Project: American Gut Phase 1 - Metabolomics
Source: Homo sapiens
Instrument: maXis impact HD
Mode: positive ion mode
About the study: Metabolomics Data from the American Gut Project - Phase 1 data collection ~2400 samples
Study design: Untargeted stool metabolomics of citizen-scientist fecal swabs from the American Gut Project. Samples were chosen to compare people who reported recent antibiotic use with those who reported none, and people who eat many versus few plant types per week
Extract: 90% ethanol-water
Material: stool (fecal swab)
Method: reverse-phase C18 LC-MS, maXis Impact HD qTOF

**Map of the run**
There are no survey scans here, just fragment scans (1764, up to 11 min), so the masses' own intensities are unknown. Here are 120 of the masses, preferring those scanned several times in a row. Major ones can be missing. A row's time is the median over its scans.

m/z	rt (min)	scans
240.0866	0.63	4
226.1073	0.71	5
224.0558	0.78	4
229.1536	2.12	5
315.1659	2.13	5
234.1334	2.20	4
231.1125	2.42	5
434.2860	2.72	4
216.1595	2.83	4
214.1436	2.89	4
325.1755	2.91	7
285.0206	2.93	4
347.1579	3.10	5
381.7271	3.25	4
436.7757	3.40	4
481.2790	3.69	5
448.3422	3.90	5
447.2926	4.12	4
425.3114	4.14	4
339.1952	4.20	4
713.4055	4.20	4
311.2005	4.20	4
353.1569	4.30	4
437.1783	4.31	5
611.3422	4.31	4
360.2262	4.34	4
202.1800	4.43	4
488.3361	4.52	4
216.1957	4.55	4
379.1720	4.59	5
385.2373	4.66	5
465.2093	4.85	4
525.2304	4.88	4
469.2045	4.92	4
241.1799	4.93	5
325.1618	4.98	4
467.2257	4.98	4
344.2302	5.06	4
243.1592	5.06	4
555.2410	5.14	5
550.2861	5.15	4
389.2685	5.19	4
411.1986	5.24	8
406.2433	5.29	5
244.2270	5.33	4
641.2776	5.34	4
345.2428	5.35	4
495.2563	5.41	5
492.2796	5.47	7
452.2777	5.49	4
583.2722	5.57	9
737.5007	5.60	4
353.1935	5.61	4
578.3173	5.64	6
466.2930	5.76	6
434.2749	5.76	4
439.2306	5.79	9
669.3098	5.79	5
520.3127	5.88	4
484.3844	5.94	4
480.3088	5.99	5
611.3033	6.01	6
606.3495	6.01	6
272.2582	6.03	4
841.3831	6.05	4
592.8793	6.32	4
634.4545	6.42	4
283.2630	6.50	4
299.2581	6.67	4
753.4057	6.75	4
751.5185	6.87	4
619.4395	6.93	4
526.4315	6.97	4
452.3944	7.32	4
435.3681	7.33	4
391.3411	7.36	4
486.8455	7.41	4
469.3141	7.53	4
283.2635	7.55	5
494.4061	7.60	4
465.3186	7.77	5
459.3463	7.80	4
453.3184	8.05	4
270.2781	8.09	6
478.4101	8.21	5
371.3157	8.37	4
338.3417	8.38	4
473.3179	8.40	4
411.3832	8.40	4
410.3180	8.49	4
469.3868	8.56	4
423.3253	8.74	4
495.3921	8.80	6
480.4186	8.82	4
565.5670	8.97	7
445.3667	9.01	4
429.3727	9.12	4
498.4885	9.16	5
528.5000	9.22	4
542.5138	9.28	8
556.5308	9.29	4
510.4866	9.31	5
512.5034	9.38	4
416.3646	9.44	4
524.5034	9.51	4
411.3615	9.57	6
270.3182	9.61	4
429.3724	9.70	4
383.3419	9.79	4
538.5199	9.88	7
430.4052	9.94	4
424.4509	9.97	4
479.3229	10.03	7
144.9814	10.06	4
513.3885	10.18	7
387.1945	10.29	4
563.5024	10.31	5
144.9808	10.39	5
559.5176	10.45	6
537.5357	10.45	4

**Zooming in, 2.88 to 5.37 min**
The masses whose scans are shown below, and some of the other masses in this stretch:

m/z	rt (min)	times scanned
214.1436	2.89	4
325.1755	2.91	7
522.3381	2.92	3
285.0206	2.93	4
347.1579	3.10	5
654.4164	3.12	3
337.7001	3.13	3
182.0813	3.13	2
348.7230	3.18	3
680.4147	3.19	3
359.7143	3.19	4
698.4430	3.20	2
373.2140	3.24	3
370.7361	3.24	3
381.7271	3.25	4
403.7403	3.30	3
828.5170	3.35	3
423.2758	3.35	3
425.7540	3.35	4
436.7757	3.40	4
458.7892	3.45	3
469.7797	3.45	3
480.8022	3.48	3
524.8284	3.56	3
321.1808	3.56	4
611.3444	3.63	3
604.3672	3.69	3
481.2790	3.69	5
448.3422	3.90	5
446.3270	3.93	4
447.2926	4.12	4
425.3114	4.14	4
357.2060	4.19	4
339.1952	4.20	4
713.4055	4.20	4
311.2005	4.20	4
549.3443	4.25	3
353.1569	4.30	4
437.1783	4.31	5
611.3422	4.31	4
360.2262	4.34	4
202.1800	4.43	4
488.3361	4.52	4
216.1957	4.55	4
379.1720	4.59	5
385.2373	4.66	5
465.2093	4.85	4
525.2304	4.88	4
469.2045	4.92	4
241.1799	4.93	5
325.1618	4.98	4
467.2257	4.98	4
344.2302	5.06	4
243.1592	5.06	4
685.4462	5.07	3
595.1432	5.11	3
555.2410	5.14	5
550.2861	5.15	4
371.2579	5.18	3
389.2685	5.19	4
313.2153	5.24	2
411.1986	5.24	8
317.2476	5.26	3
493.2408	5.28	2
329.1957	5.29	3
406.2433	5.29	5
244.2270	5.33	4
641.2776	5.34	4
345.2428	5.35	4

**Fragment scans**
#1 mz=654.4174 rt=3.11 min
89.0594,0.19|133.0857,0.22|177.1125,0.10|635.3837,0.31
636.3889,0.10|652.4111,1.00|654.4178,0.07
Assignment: [M+NH4]+ of C28H58O15; best candidate, uncertain: HO-PEG14-OH, OCCOCCOCCOCCOCCOCCOCCOCCOCCOCCOCCOCCOCCOCCO. What was isolated is the M+2 isotope of that ion.

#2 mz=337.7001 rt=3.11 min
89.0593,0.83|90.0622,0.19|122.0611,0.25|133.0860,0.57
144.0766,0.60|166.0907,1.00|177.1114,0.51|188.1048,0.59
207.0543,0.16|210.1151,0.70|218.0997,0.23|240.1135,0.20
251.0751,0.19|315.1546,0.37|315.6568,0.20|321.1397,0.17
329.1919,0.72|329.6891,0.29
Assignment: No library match. No formula scored well. Low-mass fragments fit 133.0860 C6H13O3+, 89.0593 C4H9O2+. Often a marker: 133.0860 (polyethylene glycol unit), 89.0593 (polyethylene glycol unit); isomers are possible.

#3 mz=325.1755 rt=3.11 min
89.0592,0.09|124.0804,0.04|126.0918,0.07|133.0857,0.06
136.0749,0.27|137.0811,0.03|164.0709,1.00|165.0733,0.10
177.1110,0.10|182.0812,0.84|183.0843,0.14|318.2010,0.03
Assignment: Ion formula probably C16H25N2O5+. This ion alone may not settle the call.
Annotated peaks: 89.0592 C4H9O2+; 126.0918 C7H12NO+; 133.0857 C6H13O3+; 136.0749 C8H10NO+; 164.0709 C9H10NO2+; 177.1110 C8H17O4+; 182.0812 C9H12NO3+

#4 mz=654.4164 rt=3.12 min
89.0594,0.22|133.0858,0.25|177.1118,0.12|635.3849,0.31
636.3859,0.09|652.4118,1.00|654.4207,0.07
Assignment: [M+NH4]+ of C28H58O15; best candidate, uncertain: HO-PEG14-OH, OCCOCCOCCOCCOCCOCCOCCOCCOCCOCCOCCOCCOCCOCCO. What was isolated is the M+2 isotope of that ion.

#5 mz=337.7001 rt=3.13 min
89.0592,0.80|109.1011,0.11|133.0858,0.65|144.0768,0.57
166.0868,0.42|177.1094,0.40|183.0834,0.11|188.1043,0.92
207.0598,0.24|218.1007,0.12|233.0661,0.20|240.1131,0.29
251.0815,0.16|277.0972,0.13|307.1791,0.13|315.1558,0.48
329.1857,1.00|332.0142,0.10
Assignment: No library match. No formula scored well. Low-mass fragments fit 133.0858 C6H13O3+, 109.1011 C8H13+, 89.0592 C4H9O2+. Often a marker: 133.0858 (polyethylene glycol unit), 89.0592 (polyethylene glycol unit); isomers are possible.

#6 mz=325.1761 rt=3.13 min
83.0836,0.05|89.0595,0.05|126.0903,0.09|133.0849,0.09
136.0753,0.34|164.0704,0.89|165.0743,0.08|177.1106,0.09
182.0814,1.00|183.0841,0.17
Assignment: Ion formula probably C16H25N2O5+. This ion alone may not settle the call.
Annotated peaks: 89.0595 C4H9O2+; 126.0903 C7H12NO+; 133.0849 C6H13O3+; 136.0753 C8H10NO+; 164.0704 C9H10NO2+; 182.0814 C9H12NO3+

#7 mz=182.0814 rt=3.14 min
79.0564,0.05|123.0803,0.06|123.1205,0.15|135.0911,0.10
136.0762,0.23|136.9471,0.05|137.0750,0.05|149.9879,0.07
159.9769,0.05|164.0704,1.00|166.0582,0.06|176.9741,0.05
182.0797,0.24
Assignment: Ion C9H12NO3+, likely [M+H]+ of C9H11NO3; structure open.
Structure candidates for C9H11NO3 [M+H]+, most likely first: CC1=C(C=O)C(=O)N2CCCC12O (7%); CN1C(=O)C2C3CCC(O3)C2C1=O (6%); not listed (87%)
Annotated peaks: 123.0803 C8H11O+; 136.0762 C8H10NO+; 164.0704 C9H10NO2+; 182.0797 C9H12NO3+ precursor

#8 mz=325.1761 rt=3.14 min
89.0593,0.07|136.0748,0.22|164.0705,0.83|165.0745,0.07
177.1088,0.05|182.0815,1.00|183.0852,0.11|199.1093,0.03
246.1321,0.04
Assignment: Ion formula probably C16H25N2O5+. This ion alone may not settle the call.
Annotated peaks: 89.0593 C4H9O2+; 136.0748 C8H10NO+; 164.0705 C9H10NO2+; 182.0815 C9H12NO3+

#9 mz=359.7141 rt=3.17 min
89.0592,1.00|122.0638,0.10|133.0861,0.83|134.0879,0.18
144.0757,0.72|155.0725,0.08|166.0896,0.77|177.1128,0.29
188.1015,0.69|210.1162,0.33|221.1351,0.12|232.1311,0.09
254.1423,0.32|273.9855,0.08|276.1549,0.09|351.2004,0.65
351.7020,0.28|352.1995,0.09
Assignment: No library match. No formula scored well. Low-mass fragments fit 144.0757 C5H10N3O2+, 133.0861 C6H13O3+, 89.0592 C4H9O2+. Often a marker: 133.0861 (polyethylene glycol unit), 89.0592 (polyethylene glycol unit); isomers are possible.

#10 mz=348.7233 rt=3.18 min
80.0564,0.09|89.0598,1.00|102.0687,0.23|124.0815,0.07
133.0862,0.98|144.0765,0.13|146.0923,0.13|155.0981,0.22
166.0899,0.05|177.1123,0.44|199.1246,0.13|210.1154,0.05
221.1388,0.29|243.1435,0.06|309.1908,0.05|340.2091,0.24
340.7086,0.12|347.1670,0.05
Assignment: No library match. No formula scored well. Low-mass fragments fit 133.0862 C6H13O3+, 89.0598 C4H9O2+. Often a marker: 133.0862 (polyethylene glycol unit), 89.0598 (polyethylene glycol unit); isomers are possible.

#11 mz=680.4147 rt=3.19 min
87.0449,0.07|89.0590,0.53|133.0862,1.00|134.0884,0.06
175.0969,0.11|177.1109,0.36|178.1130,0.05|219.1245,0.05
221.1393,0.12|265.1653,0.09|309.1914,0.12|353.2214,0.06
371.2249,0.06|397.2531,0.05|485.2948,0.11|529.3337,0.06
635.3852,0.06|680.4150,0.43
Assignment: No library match. No formula scored well. Low-mass fragments fit 133.0862 C6H13O3+, 89.0590 C4H9O2+, 87.0449 C4H7O2+. Often a marker: 133.0862 (polyethylene glycol unit), 89.0590 (polyethylene glycol unit); isomers are possible.

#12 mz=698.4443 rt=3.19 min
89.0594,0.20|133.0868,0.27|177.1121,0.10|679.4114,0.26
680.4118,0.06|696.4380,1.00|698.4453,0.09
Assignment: [M+NH4]+ of C30H62O16; best candidate, uncertain: HO-PEG15-OH, OCCOCCOCCOCCOCCOCCOCCOCCOCCOCCOCCOCCOCCOCCOCCO. What was isolated is the M+2 isotope of that ion.

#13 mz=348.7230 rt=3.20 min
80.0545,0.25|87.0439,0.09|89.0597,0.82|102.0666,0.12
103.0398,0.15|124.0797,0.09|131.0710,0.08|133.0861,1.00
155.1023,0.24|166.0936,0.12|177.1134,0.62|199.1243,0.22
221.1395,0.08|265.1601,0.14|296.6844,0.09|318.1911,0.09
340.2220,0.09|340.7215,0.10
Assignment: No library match. No formula scored well. Low-mass fragments fit 133.0861 C6H13O3+, 89.0597 C4H9O2+, 87.0439 C4H7O2+. Often a marker: 133.0861 (polyethylene glycol unit), 89.0597 (polyethylene glycol unit); isomers are possible.

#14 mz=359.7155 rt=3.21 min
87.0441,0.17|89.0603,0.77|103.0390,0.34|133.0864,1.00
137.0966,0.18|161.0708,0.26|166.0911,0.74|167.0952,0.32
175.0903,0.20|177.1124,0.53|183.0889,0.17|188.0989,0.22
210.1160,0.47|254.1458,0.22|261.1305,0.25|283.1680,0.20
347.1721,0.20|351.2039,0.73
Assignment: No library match. No formula scored well. Low-mass fragments fit 137.0966 C9H13O+, 133.0864 C6H13O3+, 103.0390 C4H7O3+, 89.0603 C4H9O2+, 87.0441 C4H7O2+. Often a marker: 133.0864 (polyethylene glycol unit), 89.0603 (polyethylene glycol unit); isomers are possible.

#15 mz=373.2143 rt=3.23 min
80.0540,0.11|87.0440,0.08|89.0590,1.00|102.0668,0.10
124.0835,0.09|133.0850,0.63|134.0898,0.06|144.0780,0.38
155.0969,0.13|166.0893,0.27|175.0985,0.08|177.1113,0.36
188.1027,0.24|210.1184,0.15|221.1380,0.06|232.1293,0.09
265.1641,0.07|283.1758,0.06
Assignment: Reads as magnesium adduct ion (MgC11H33N4O8+).

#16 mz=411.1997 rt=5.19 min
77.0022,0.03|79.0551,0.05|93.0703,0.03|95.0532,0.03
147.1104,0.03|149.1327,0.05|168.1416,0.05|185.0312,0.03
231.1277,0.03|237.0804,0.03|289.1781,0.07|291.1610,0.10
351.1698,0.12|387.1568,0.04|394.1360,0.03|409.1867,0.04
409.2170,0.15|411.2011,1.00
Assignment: The ion is C19H32NaO8+. This scan alone may not settle the call.

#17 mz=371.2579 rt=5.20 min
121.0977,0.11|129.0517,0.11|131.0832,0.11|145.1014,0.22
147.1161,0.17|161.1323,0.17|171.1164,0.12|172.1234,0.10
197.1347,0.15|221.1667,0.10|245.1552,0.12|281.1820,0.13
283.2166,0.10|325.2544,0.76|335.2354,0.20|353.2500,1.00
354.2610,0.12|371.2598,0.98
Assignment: The ion is C24H35O3+.

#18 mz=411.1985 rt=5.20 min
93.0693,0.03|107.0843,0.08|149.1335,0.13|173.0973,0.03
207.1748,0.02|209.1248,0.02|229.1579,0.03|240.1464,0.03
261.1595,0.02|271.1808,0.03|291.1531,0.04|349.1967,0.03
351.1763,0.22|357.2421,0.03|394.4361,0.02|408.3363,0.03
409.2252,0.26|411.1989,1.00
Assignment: Ion formula probably C19H32NaO8+.

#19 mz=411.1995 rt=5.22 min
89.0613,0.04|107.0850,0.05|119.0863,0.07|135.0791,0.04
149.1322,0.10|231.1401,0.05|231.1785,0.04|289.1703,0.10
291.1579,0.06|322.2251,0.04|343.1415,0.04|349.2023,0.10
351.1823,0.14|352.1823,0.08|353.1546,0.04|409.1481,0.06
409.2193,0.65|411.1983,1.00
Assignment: The ion is C19H32NaO8+. This scan alone may not settle the call.

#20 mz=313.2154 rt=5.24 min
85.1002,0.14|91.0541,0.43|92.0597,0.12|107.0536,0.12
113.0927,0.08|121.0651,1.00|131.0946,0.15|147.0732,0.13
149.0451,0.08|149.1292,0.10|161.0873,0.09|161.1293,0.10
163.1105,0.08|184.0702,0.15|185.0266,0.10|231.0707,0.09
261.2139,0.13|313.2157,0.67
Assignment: Ion C21H29O2+, likely [M+H]+ of C21H28O2; structure open.
Structure candidates for C21H28O2 [M+H]+, most likely first: Delta(1)-progesterone, CC(=O)C1CCC2C3CCC4=CC(=O)C=CC4(C)C3CCC12C (32%); Bisphenol G, CC(C)c1cc(C(C)(C)c2ccc(O)c(C(C)C)c2)ccc1O (9%); not listed (59%)
Annotated peaks: 85.1002 C6H13+; 91.0541 C7H7+; 121.0651 C8H9O+; 163.1105 C11H15O+; 313.2157 C21H29O2+ precursor

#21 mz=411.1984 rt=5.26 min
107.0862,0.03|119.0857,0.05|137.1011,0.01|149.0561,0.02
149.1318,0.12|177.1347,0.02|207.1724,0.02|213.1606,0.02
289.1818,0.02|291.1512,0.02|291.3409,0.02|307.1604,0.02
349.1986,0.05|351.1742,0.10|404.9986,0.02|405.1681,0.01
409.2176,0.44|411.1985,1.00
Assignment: Ion formula probably C19H32NaO8+. This scan alone may not settle the call.

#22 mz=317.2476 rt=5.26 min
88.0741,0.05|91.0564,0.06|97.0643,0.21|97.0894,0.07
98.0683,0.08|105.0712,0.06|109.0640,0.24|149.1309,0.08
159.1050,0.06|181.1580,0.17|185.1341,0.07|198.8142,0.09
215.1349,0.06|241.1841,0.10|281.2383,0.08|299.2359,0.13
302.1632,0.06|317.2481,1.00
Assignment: The ion is C21H33O2+.

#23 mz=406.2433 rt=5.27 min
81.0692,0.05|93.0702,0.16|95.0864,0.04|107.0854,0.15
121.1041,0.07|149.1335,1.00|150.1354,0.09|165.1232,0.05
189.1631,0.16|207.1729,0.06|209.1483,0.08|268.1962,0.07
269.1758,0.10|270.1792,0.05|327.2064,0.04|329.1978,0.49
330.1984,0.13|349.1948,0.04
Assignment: Ion formula probably C19H36NO8+. This scan alone may not settle the call.

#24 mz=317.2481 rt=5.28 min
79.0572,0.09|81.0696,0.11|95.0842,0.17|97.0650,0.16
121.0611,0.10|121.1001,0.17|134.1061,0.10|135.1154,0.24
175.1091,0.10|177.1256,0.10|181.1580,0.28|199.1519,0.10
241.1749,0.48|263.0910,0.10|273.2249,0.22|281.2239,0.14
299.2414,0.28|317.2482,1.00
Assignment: The ion is C21H33O2+.

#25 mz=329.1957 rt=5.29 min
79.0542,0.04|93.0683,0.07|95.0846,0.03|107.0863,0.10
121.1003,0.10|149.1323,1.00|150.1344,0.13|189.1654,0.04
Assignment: Ion C17H29O6+, likely [M+H]+ of C17H28O6; structure open. Class: Carboxylic acids and derivatives.
Annotated peaks: 79.0542 C6H7+; 107.0863 C8H11+; 121.1003 C9H13+; 149.1323 C11H17+

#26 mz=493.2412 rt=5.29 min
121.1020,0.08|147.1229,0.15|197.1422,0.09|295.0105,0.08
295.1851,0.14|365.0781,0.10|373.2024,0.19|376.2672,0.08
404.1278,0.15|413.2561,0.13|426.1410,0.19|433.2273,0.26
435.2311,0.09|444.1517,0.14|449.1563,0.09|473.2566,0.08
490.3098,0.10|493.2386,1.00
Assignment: Ion formula probably C24H38NaO9+. This scan alone may not settle the call.

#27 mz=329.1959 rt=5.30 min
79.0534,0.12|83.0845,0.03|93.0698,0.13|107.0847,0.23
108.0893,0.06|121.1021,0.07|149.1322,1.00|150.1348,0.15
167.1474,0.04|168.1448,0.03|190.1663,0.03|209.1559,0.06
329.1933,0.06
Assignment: Ion C17H29O6+, likely [M+H]+ of C17H28O6; structure open. This scan alone may not settle the call.
Annotated peaks: 79.0534 C6H7+; 93.0698 C7H9+; 107.0847 C8H11+; 149.1322 C11H17+

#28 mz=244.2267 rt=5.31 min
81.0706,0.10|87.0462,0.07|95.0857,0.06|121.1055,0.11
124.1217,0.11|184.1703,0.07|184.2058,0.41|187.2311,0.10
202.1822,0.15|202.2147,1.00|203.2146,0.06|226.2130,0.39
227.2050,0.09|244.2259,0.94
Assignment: The ion is C14H30NO2+. This scan alone may not settle the call.

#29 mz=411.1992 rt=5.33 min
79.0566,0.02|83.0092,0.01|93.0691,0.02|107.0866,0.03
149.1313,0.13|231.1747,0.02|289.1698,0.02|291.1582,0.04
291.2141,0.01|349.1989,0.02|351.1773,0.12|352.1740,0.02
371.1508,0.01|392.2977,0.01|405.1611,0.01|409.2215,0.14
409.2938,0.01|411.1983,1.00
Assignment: Ion formula probably C19H32NaO8+. This scan alone may not settle the call.
Annotated peaks: 83.0092 C2H4NaO2+; 93.0691 C7H9+; 149.1313 C11H17+; 231.1747 C16H23O+; 291.1582 C17H23O4+; 349.1989 C18H30NaO5+; 351.1773 C17H28NaO6+; 411.1983 C19H32NaO8+ precursor

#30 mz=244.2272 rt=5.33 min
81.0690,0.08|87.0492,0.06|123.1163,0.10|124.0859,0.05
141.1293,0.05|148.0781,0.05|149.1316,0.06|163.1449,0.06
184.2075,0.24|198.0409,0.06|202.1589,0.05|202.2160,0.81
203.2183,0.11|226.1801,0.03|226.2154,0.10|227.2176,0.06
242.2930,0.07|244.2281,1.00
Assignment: The ion is C14H30NO2+. This scan alone may not settle the call.
Annotated peaks: 81.0690 C6H9+; 123.1163 C9H15+; 149.1316 C11H17+; 202.2160 C12H28NO+; 226.2154 C14H28NO+; 244.2281 C14H30NO2+ precursor

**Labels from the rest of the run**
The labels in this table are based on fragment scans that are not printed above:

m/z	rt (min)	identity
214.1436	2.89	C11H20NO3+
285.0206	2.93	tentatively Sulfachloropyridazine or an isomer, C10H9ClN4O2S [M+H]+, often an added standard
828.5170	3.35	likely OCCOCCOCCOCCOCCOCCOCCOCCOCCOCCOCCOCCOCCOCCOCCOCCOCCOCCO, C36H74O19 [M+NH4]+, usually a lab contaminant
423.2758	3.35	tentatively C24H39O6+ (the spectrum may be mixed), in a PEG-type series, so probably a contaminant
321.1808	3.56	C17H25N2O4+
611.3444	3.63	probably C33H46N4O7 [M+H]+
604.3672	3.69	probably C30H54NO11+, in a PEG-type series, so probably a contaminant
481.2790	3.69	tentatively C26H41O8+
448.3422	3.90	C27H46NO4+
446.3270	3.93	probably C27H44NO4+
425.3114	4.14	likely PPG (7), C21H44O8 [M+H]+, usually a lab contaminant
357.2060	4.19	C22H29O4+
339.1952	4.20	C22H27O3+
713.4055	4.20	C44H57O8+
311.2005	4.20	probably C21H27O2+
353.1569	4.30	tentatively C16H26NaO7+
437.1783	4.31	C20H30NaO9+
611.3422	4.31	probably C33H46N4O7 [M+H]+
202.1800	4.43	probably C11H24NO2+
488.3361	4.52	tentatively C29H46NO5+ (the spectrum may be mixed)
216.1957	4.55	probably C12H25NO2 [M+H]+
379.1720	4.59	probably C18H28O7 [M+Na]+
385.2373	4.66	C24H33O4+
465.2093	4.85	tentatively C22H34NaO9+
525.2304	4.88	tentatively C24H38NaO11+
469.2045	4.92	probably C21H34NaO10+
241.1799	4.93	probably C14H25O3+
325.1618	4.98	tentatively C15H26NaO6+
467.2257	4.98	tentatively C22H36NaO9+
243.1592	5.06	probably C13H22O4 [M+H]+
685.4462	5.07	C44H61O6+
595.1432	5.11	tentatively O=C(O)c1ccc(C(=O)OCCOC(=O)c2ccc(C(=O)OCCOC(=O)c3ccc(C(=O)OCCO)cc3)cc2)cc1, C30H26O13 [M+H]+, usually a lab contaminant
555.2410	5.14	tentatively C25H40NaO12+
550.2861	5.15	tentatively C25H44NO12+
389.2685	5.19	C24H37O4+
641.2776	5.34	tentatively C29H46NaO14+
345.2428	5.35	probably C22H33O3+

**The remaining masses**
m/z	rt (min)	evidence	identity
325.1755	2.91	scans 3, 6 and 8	tentatively C16H25N2O5+
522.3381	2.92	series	probably a PEG-type polymer or detergent, in a series 44.026 Da apart in neutral mass
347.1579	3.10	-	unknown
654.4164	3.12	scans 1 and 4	perhaps an isotope peak of C28H62NO15+, in a PEG-type series, so probably a contaminant
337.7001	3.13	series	probably a PEG-type polymer or detergent, in a series 44.026 Da apart in neutral mass
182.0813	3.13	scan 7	probably C9H11NO3 [M+H]+
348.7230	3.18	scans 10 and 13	unknown
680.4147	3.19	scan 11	unknown
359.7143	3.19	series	probably a PEG-type polymer or detergent, in a series 44.026 Da apart in neutral mass
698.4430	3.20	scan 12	perhaps an isotope peak of C30H66NO16+, in a PEG-type series, so probably a contaminant
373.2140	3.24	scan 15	probably a magnesium adduct ion
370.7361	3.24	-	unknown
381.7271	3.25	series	probably a PEG-type polymer or detergent, in a series 44.026 Da apart in neutral mass
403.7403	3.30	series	probably a PEG-type polymer or detergent, in a series 44.026 Da apart in neutral mass
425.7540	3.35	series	probably a PEG-type polymer or detergent, in a series 44.026 Da apart in neutral mass
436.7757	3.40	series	probably a PEG-type polymer or detergent, in a series 44.026 Da apart in neutral mass
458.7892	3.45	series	probably a PEG-type polymer or detergent, in a series 44.026 Da apart in neutral mass
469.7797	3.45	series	probably a PEG-type polymer or detergent, in a series 44.026 Da apart in neutral mass
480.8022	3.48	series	probably a PEG-type polymer or detergent, in a series 44.026 Da apart in neutral mass
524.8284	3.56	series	probably a PEG-type polymer or detergent, in a series 44.026 Da apart in neutral mass
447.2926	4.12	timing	probably [M+Na]+ of the molecule that gives 425.3114 (likely PPG (7)), usually a lab contaminant
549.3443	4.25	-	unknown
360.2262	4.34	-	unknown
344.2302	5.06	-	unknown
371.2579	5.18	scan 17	probably C24H35O3+
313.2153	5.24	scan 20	probably C21H28O2 [M+H]+
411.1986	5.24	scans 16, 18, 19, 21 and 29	probably C19H32NaO8+
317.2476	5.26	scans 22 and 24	probably C21H33O2+
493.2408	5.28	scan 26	tentatively C24H38NaO9+
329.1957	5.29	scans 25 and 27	probably C17H28O6 [M+H]+
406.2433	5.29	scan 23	tentatively C19H36NO8+
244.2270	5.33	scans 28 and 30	probably C14H30NO2+

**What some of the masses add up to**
- At 4.14 min, 2 masses probably come from one molecule, likely PPG (7) (C21H44O8), usually a lab contaminant: 425.3114 [M+H]+ and 447.2926 [M+Na]+.